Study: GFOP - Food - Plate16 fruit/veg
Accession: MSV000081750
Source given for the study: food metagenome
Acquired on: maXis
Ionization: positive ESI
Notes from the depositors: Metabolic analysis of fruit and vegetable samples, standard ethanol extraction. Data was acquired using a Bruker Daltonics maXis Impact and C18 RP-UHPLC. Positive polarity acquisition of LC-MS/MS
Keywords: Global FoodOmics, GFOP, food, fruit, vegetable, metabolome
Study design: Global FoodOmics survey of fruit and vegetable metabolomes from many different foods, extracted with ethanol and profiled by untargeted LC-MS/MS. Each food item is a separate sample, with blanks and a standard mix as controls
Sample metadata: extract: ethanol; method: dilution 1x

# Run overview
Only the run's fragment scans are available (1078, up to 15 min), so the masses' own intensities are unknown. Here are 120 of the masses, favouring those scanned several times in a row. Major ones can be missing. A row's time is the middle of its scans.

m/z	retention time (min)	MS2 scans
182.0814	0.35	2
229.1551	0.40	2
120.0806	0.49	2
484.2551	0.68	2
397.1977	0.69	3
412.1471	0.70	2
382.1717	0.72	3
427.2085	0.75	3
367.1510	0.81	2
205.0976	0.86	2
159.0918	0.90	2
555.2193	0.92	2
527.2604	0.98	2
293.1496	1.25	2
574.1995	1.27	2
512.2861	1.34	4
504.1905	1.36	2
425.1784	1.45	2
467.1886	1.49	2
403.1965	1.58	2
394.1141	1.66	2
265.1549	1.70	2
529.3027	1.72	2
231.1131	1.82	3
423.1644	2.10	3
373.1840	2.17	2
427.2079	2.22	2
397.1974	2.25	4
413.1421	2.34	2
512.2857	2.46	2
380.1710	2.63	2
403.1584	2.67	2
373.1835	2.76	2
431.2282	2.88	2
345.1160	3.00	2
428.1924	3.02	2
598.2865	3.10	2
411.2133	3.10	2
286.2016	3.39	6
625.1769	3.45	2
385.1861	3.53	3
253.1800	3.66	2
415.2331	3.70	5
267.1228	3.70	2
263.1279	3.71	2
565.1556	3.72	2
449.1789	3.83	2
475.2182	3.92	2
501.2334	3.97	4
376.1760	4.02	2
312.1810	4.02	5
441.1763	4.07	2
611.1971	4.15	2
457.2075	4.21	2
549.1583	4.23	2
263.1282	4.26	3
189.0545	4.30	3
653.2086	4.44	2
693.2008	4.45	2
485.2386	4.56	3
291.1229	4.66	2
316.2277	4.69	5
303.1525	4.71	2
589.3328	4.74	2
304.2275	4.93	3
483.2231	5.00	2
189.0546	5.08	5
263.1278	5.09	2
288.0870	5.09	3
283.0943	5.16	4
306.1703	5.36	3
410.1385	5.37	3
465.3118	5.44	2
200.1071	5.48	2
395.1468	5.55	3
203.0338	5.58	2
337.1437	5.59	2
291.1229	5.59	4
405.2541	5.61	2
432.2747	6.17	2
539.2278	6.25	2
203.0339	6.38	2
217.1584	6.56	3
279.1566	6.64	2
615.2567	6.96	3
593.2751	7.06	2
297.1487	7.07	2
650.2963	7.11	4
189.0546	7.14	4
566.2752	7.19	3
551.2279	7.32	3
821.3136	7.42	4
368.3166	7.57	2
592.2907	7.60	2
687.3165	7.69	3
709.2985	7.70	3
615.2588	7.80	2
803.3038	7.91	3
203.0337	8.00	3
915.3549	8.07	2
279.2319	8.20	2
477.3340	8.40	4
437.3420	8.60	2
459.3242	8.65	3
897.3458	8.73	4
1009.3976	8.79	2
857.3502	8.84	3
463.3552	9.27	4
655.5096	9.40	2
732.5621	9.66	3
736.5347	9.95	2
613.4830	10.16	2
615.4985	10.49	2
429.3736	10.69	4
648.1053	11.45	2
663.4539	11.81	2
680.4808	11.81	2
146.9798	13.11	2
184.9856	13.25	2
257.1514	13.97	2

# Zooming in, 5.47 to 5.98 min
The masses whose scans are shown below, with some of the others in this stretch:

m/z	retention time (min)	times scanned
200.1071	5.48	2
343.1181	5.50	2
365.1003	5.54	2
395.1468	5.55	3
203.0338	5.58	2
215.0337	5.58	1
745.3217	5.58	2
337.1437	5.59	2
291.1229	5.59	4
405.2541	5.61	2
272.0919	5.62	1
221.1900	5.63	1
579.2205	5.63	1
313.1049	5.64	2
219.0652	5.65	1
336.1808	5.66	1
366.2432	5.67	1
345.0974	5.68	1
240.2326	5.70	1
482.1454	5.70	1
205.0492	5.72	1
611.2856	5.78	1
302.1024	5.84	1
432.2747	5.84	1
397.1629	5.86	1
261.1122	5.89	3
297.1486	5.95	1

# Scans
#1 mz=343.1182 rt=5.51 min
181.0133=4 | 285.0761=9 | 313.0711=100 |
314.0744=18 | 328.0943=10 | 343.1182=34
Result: 6-Demethoxytangeretin, C19H18O6, [M+H]+, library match (level 2). SMILES O(C)c1cc(OC)c(OC)c2oc(-c3ccc(OC)cc3)cc(=O)c12.
Fragment ions: 343.1182: C19H19O6+ precursor | 313.0711: C17H13O6+ (C2H6 lost) | 285.0761: C16H13O5+ (C3H6O lost) | 181.0133: C8H5O5+ (C11H14O lost)

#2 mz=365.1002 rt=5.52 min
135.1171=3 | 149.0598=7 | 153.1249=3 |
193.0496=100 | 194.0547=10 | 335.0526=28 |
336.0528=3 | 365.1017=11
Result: Elutes with scan 1, and the two masses fit one molecule, C19H18O6, as [M+H]+ there and [M+Na]+ here. [M+Na]+ of C19H18O6; probably 6-Demethoxytangeretin, COc1ccc(-c2cc(=O)c3c(OC)cc(OC)c(OC)c3o2)cc1 or a near isomer. (p = 0.88). Likely class: Flavonoids. This ion alone may not settle the call.
Fragment ions: 365.1017: C19H18NaO6+ precursor | 335.0526: C17H12NaO6+ (C2H6 lost) | 193.0496: C10H9O4+ (C9H9NaO2 lost) | 149.0598: C9H9O2+

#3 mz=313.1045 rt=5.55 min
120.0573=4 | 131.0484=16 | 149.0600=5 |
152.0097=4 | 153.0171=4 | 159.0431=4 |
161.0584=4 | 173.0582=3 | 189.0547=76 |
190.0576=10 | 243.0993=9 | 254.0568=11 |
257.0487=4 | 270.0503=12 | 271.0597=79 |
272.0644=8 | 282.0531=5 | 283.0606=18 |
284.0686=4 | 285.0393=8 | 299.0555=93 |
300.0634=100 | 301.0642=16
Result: Ion formula C16H18NaO5+; adduct and structure open. A better scan would help confirm this. Much of the strong signal is not assigned to this ion.

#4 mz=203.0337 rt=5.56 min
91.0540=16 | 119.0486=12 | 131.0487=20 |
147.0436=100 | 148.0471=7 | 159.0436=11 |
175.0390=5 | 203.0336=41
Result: Ion formula C11H7O4+; adduct and structure open. (p = 1.00). Likely class: Coumarins and derivatives.
Fragment ions: 203.0336: C11H7O4+ precursor | 175.0390: C10H7O3+ (CO lost) | 159.0436: C10H7O2+ (CO2 lost) | 147.0436: C9H7O2+ (C2O2 lost) | 131.0487: C9H7O+ (C2O3 lost) | 119.0486: C8H7O+ (C3O3 lost)

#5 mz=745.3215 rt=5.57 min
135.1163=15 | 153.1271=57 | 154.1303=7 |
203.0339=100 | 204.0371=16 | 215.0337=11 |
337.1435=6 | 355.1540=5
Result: Ion formula C42H49O12+; adduct and structure open. (p = 1.00).
Fragment ions: 355.1540: C21H23O5+ | 337.1435: C21H21O4+ | 215.0337: C12H7O4+ | 203.0339: C11H7O4+ | 153.1271: C10H17O+ | 135.1163: C10H15+

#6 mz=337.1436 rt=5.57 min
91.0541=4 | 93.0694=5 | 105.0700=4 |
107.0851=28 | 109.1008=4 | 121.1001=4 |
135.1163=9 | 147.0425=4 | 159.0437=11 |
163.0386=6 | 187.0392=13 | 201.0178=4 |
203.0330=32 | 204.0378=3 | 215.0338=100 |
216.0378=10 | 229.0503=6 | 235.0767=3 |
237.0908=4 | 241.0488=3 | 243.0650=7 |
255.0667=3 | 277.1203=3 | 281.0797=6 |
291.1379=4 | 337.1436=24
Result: Ion formula C21H21O4+; adduct and structure open. (p = 1.00).
Fragment ions: 337.1436: C21H21O4+ precursor | 291.1379: C20H19O2+ (CH2O2 lost) | 281.0797: C17H13O4+ (C4H8 lost) | 243.0650: C14H11O4+ (C7H10 lost) | 215.0338: C12H7O4+ (C9H14 lost) | 203.0330: C11H7O4+ (C10H14 lost) | 187.0392: C11H7O3+ (C10H14O lost) | 163.0386: C9H7O3+ (C12H14O lost) | 159.0437: C10H7O2+ (C11H14O2 lost) | 135.1163: C10H15+ | 121.1001: C9H13+ | 107.0851: C8H11+ | 93.0694: C7H9+ | 91.0541: C7H7+

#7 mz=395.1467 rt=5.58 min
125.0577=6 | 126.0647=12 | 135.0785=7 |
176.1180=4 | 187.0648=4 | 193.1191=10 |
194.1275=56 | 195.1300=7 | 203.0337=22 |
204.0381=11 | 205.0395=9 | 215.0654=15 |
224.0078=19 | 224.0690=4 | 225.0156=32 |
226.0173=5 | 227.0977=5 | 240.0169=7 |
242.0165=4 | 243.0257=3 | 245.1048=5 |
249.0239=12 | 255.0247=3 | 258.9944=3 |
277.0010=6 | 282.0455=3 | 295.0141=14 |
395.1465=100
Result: Ion formula C21H24NaO6+; adduct and structure open.

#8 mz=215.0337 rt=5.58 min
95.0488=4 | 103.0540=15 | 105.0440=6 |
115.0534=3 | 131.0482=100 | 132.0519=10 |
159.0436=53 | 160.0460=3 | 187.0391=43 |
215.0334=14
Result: Ion formula C12H7O4+; adduct and structure open. (p = 1.00).
Fragment ions: 215.0334: C12H7O4+ precursor | 187.0391: C11H7O3+ (CO lost) | 159.0436: C10H7O2+ (C2O2 lost) | 131.0482: C9H7O+ (C3O3 lost)

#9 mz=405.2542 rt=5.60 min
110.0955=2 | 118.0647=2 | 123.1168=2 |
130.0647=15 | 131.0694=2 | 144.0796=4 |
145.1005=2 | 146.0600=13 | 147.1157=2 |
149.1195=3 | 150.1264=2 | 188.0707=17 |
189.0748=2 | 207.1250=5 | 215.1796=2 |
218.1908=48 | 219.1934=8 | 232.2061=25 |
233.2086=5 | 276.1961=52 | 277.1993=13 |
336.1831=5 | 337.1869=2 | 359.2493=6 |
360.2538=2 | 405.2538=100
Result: Best ion formula, uncertain: C26H33N2O2+. (p = 0.69).
Fragment ions: 405.2538: C26H33N2O2+ precursor | 276.1961: C17H26NO2+ (C9H7N lost) | 232.2061: C16H26N+ (C10H7NO2 lost) | 218.1908: C15H24N+ (C11H9NO2 lost) | 188.0707: C11H10NO2+ | 146.0600: C9H8NO+ | 144.0796: C10H10N+ | 130.0647: C9H8N+

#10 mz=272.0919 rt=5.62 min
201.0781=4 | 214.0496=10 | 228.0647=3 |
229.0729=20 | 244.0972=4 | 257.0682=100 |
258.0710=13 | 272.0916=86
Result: Likely formula C15H13NO4 ([M+H]+, ion C15H14NO4+). (p = 0.98).
Fragment ions: 272.0916: C15H14NO4+ precursor | 257.0682: C14H11NO4+• | 244.0972: C14H14NO3+ (CO lost) | 229.0729: C13H11NO3+• | 214.0496: C12H8NO3+ (C3H6O lost)
Ranked candidates for C15H13NO4 [M+H]+: 6,8-dimethoxy-3-methyl-9H-carbazole-1,4-dione, COc1cc(OC)c2[nH]c3c(c2c1)C(=O)C(C)=CC3=O, p=0.10 | 5,7-dimethoxy-3-methyl-9H-carbazole-1,4-dione, COc1cc(OC)c2c3c([nH]c2c1)C(=O)C=C(C)C3=O, p=0.07 | 3,6-dimethoxy-2-methyl-9H-carbazole-1,4-dione, COC1=C(C)C(=O)c2[nH]c3ccc(OC)cc3c2C1=O, p=0.04 | 8-hydroxy-3,7-dimethoxy-4-methylindeno[1,2-b]pyridin-5-one, COc1cc2c(cc1O)-c1ncc(OC)c(C)c1C2=O, p=0.03 | none of these, p=0.76

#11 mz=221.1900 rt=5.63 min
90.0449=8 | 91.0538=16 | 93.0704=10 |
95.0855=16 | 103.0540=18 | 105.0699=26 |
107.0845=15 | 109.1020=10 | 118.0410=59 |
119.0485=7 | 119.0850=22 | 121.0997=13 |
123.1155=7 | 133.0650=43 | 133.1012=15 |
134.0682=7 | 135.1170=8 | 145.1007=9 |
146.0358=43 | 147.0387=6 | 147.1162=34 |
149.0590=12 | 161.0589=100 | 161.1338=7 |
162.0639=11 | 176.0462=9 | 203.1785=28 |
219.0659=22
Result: Likely formula C15H24O ([M+H]+, ion C15H25O+).

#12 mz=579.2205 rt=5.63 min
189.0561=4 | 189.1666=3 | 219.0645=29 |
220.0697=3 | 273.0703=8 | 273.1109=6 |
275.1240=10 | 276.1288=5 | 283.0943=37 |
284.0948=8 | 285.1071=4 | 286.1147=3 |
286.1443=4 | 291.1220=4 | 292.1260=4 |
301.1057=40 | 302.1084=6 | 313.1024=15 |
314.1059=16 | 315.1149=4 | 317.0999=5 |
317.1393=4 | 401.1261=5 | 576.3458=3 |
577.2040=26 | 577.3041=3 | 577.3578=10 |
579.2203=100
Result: Ion formula C30H36NaO10+; adduct and structure open. (p = 0.94).
Fragment ions: 579.2203: C30H36NaO10+ precursor | 317.1393: C18H21O5+ | 317.0999: C15H18NaO6+ | 301.1057: C17H17O5+ | 291.1220: C16H19O5+ | 283.0943: C15H16NaO4+ | 275.1240: C14H20NaO4+ | 273.1109: C16H17O4+ | 219.0645: C12H11O4+

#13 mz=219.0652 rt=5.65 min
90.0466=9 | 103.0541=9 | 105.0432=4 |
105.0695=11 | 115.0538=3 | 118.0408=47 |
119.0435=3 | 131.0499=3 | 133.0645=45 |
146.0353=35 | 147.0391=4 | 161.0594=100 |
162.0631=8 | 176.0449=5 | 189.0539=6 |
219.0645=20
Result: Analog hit: Anhydrobrazilic Acid | COc1ccc2c(=O)c(CC(=O)O)coc2c1 | [M+H]+ | delta -15.9949 | -O. 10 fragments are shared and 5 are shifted. So [M+H]+ of C12H10O4. Most simply one oxygen fewer (a deoxy form), position undetermined. The link is tentative.
Fragment ions: 219.0645: C12H11O4+ precursor | 189.0539: C11H9O3+ (CH2O lost) | 161.0594: C10H9O2+ (C2H2O2 lost) | 146.0353: C9H6O2+• | 133.0645: C9H9O+ (C3H2O3 lost) | 118.0408: C8H6O+• | 115.0538: C9H7+ (C3H4O4 lost) | 105.0695: C8H9+ (C4H2O4 lost) | 103.0541: C8H7+ (C4H4O4 lost)

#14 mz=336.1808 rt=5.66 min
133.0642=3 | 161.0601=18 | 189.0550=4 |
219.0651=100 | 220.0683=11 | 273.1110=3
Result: Ion formula C18H26NO5+; adduct and structure open. (p = 0.99).
Fragment ions: 219.0651: C12H11O4+ (C6H15NO lost) | 161.0601: C10H9O2+ (C8H17NO3 lost)
Ranked candidates for C18H22O5 [M+NH4]+: C=C(C)C(Cc1c(OC)cc(OC)c2ccc(=O)oc12)OCC (in silico), p=0.13 | none of these, p=0.87

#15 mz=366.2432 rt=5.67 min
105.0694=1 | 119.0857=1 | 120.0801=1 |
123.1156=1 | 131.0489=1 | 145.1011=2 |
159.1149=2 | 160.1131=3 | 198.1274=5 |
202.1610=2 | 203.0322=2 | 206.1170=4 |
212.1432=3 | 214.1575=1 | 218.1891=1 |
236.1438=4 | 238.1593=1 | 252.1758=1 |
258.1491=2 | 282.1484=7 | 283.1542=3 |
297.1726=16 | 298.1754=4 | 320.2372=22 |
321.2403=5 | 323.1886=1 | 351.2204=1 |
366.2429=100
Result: Likely formula C24H31NO2 ([M+H]+, ion C24H32NO2+). (p = 0.91).
Fragment ions: 366.2429: C24H32NO2+ precursor | 320.2372: C23H30N+ (CH2O2 lost) | 297.1726: C19H23NO2+• | 282.1484: C18H20NO2+ (C6H12 lost) | 258.1491: C16H20NO2+ (C8H12 lost) | 238.1593: C17H20N+ (C7H12O2 lost) | 236.1438: C17H18N+ (C7H14O2 lost) | 218.1891: C15H24N+ (C9H8O2 lost) | 212.1432: C15H18N+ (C9H14O2 lost) | 206.1170: C12H16NO2+ (C12H16 lost) | 198.1274: C14H16N+ (C10H16O2 lost) | 145.1011: C11H13+ | 131.0489: C9H7O+ | 123.1156: C9H15+ | 120.0801: C8H10N+ | 119.0857: C9H11+ | 105.0694: C8H9+

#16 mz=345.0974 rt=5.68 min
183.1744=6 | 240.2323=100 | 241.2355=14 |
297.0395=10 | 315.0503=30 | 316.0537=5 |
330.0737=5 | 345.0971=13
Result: Ion formula C18H17O7+; adduct and structure open. Much of the strong signal is not assigned to this ion.

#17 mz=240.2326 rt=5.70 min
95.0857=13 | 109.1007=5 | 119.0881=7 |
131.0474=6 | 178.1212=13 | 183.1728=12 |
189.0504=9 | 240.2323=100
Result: Best ion formula, uncertain: C15H30NO+.

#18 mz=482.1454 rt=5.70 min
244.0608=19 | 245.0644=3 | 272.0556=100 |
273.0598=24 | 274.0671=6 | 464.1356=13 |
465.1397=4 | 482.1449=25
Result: Likely formula C25H23NO9 ([M+H]+, ion C25H24NO9+). (p = 0.97). Likely class: Benzodioxanes.
Fragment ions: 482.1449: C25H24NO9+ precursor | 272.0556: C14H10NO5+ | 244.0608: C13H10NO4+

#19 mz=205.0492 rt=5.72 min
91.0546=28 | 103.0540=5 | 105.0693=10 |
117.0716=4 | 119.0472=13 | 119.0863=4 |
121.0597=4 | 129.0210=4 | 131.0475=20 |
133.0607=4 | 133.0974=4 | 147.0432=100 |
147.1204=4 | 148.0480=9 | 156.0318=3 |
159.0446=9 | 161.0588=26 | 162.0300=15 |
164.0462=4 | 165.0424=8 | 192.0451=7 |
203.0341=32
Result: Ion formula C11H9O4+; adduct and structure open. (p = 0.99).
Fragment ions: 162.0300: C9H6O3+• | 161.0588: C10H9O2+ (CO2 lost) | 159.0446: C10H7O2+ (CH2O2 lost) | 147.0432: C9H7O2+ (C2H2O2 lost) | 105.0693: C8H9+ (C3O4 lost) | 103.0540: C8H7+ (C3H2O4 lost) | 91.0546: C7H7+ (C4H2O4 lost)
Ranked candidates for C11H8O4 [M+H]+: Cc1cc(=O)oc2cc3c(cc12)OCO3, p=0.13 | none of these, p=0.87

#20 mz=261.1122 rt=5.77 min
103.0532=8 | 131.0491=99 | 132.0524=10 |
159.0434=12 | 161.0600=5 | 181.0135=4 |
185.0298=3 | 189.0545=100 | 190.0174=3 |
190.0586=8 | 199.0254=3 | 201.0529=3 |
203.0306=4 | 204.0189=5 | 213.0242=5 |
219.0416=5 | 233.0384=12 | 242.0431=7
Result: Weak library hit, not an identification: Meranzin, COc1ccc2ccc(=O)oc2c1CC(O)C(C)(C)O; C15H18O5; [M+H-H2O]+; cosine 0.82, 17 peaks. Ranked ion formulas (unconfirmed): C15H17O4+, score 0.91. Under C15H17O4+: assigned product ions: 189.0545 C11H9O3+, 161.0600 C10H9O2+, 159.0434 C10H7O2+, 131.0491 C9H7O+, 103.0532 C8H7+.

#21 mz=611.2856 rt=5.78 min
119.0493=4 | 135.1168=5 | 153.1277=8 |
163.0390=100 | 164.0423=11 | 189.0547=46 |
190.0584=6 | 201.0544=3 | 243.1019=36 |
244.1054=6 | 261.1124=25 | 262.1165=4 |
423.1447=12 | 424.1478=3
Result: Likely formula C34H42O10 ([M+H]+, ion C34H43O10+). (p = 0.72).
Fragment ions: 423.1447: C24H23O7+ (C10H20O3 lost) | 261.1124: C15H17O4+ | 243.1019: C15H15O3+ | 189.0547: C11H9O3+ | 163.0390: C9H7O3+ | 153.1277: C10H17O+ | 135.1168: C10H15+

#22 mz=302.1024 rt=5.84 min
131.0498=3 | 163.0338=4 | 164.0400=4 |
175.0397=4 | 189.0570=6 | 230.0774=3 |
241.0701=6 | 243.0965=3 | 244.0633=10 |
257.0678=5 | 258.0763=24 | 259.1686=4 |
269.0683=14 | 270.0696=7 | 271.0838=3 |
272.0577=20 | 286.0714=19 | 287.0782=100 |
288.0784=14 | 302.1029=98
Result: Likely formula C16H15NO5 ([M+H]+, ion C16H16NO5+). A better scan would help confirm this. (p = 0.93).
Fragment ions: 302.1029: C16H16NO5+ precursor | 287.0782: C15H13NO5+• | 286.0714: C15H12NO5+ (CH4 lost) | 269.0683: C15H11NO4+• | 258.0763: C14H12NO4+ (C2H4O lost)
Ranked candidates for C16H15NO5 [M+H]+: Citpressine I, COc1cc(O)c2c(=O)c3ccc(O)c(OC)c3n(C)c2c1, p=0.29 | grandisine I, COc1cc(O)c2c(=O)c3ccc(OC)c(O)c3n(C)c2c1, p=0.08 | none of these, p=0.63

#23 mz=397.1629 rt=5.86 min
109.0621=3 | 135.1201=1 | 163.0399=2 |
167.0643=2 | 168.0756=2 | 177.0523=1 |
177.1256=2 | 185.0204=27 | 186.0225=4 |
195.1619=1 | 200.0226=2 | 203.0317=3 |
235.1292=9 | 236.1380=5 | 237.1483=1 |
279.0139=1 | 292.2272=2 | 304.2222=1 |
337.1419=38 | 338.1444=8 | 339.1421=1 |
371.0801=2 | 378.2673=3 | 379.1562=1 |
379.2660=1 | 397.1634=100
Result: Likely formula C21H26O6 ([M+Na]+, ion C21H26NaO6+). (p = 0.95). Likely class: Coumarins and derivatives.
Fragment ions: 397.1634: C21H26NaO6+ precursor | 235.1292: C12H20NaO3+ (C9H6O3 lost) | 203.0317: C9H8NaO4+ (C12H18O2 lost) | 185.0204: C9H6NaO3+ | 177.1256: C10H18NaO+ | 109.0621: C5H10NaO+
Ranked candidates for C21H26O6 [M+Na]+: CC(=O)OC(C)(C)C(O)CCC(C)=CCOc1ccc2ccc(=O)oc2c1 (in silico), p=0.10 | CC(=O)OC(CCC(C)=CCOc1ccc2ccc(=O)oc2c1)C(C)(C)O (in silico), p=0.09 | none of these, p=0.81

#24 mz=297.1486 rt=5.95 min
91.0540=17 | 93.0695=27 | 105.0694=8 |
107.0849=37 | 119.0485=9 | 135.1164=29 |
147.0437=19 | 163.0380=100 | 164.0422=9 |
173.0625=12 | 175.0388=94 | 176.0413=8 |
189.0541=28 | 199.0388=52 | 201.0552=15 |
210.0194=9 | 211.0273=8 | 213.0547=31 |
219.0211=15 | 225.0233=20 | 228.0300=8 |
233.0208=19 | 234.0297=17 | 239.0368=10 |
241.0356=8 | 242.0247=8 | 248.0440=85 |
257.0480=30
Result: Ion formula C19H21O3+; adduct and structure open. (p = 1.00). Likely class: Prenol lipids.
Fragment ions: 213.0547: C13H9O3+ (C6H12 lost) | 201.0552: C12H9O3+ (C7H12 lost) | 199.0388: C12H7O3+ (C7H14 lost) | 189.0541: C11H9O3+ (C8H12 lost) | 175.0388: C10H7O3+ (C9H14 lost) | 163.0380: C9H7O3+ (C10H14 lost) | 147.0437: C9H7O2+ (C10H14O lost) | 135.1164: C10H15+ (C9H6O3 lost) | 119.0485: C8H7O+ (C11H14O2 lost) | 107.0849: C8H11+ (C11H10O3 lost) | 105.0694: C8H9+ (C11H12O3 lost) | 93.0695: C7H9+ | 91.0540: C7H7+

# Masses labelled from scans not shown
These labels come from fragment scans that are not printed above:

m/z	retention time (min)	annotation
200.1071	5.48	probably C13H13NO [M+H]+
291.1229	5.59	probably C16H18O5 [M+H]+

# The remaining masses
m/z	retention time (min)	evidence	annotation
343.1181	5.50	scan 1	putatively 6-Demethoxytangeretin, C19H18O6 [M+H]+
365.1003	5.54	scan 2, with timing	probably [M+Na]+ of the molecule that gives 343.1181 (putatively 6-Demethoxytangeretin)
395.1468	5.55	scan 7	probably C21H24NaO6+
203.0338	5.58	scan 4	C11H7O4+
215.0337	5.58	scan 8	C12H7O4+
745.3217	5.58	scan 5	C42H49O12+
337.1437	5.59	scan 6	C21H21O4+
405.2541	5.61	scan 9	tentatively C26H33N2O2+
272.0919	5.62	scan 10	probably C15H13NO4 [M+H]+
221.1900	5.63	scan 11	probably C15H24O [M+H]+
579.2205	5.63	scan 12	C30H36NaO10+
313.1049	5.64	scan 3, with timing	probably [M+Na]+ of the molecule that gives 291.1229 (C16H18O5)
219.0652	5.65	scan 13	probably C12H10O4 [M+H]+
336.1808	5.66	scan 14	C18H26NO5+
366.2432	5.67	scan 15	probably C24H31NO2 [M+H]+
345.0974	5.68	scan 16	probably C18H17O7+ (the spectrum may be mixed)
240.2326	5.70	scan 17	tentatively C15H30NO+
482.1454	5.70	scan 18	probably C25H23NO9 [M+H]+
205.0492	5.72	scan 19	C11H9O4+
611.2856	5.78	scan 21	probably C34H42O10 [M+H]+
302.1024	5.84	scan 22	probably C16H15NO5 [M+H]+
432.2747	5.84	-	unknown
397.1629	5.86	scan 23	probably C21H26O6 [M+Na]+
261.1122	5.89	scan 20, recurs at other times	unknown (perhaps background, or a peak's tail)
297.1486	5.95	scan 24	C19H21O3+

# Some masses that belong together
- At 5.50 min, 2 masses probably come from one molecule, putatively 6-Demethoxytangeretin (C19H18O6): 343.1181 [M+H]+ and 365.1003 [M+Na]+.
- At 5.59 min, 2 masses probably come from one molecule, C16H18O5: 291.1229 [M+H]+ and 313.1049 [M+Na]+.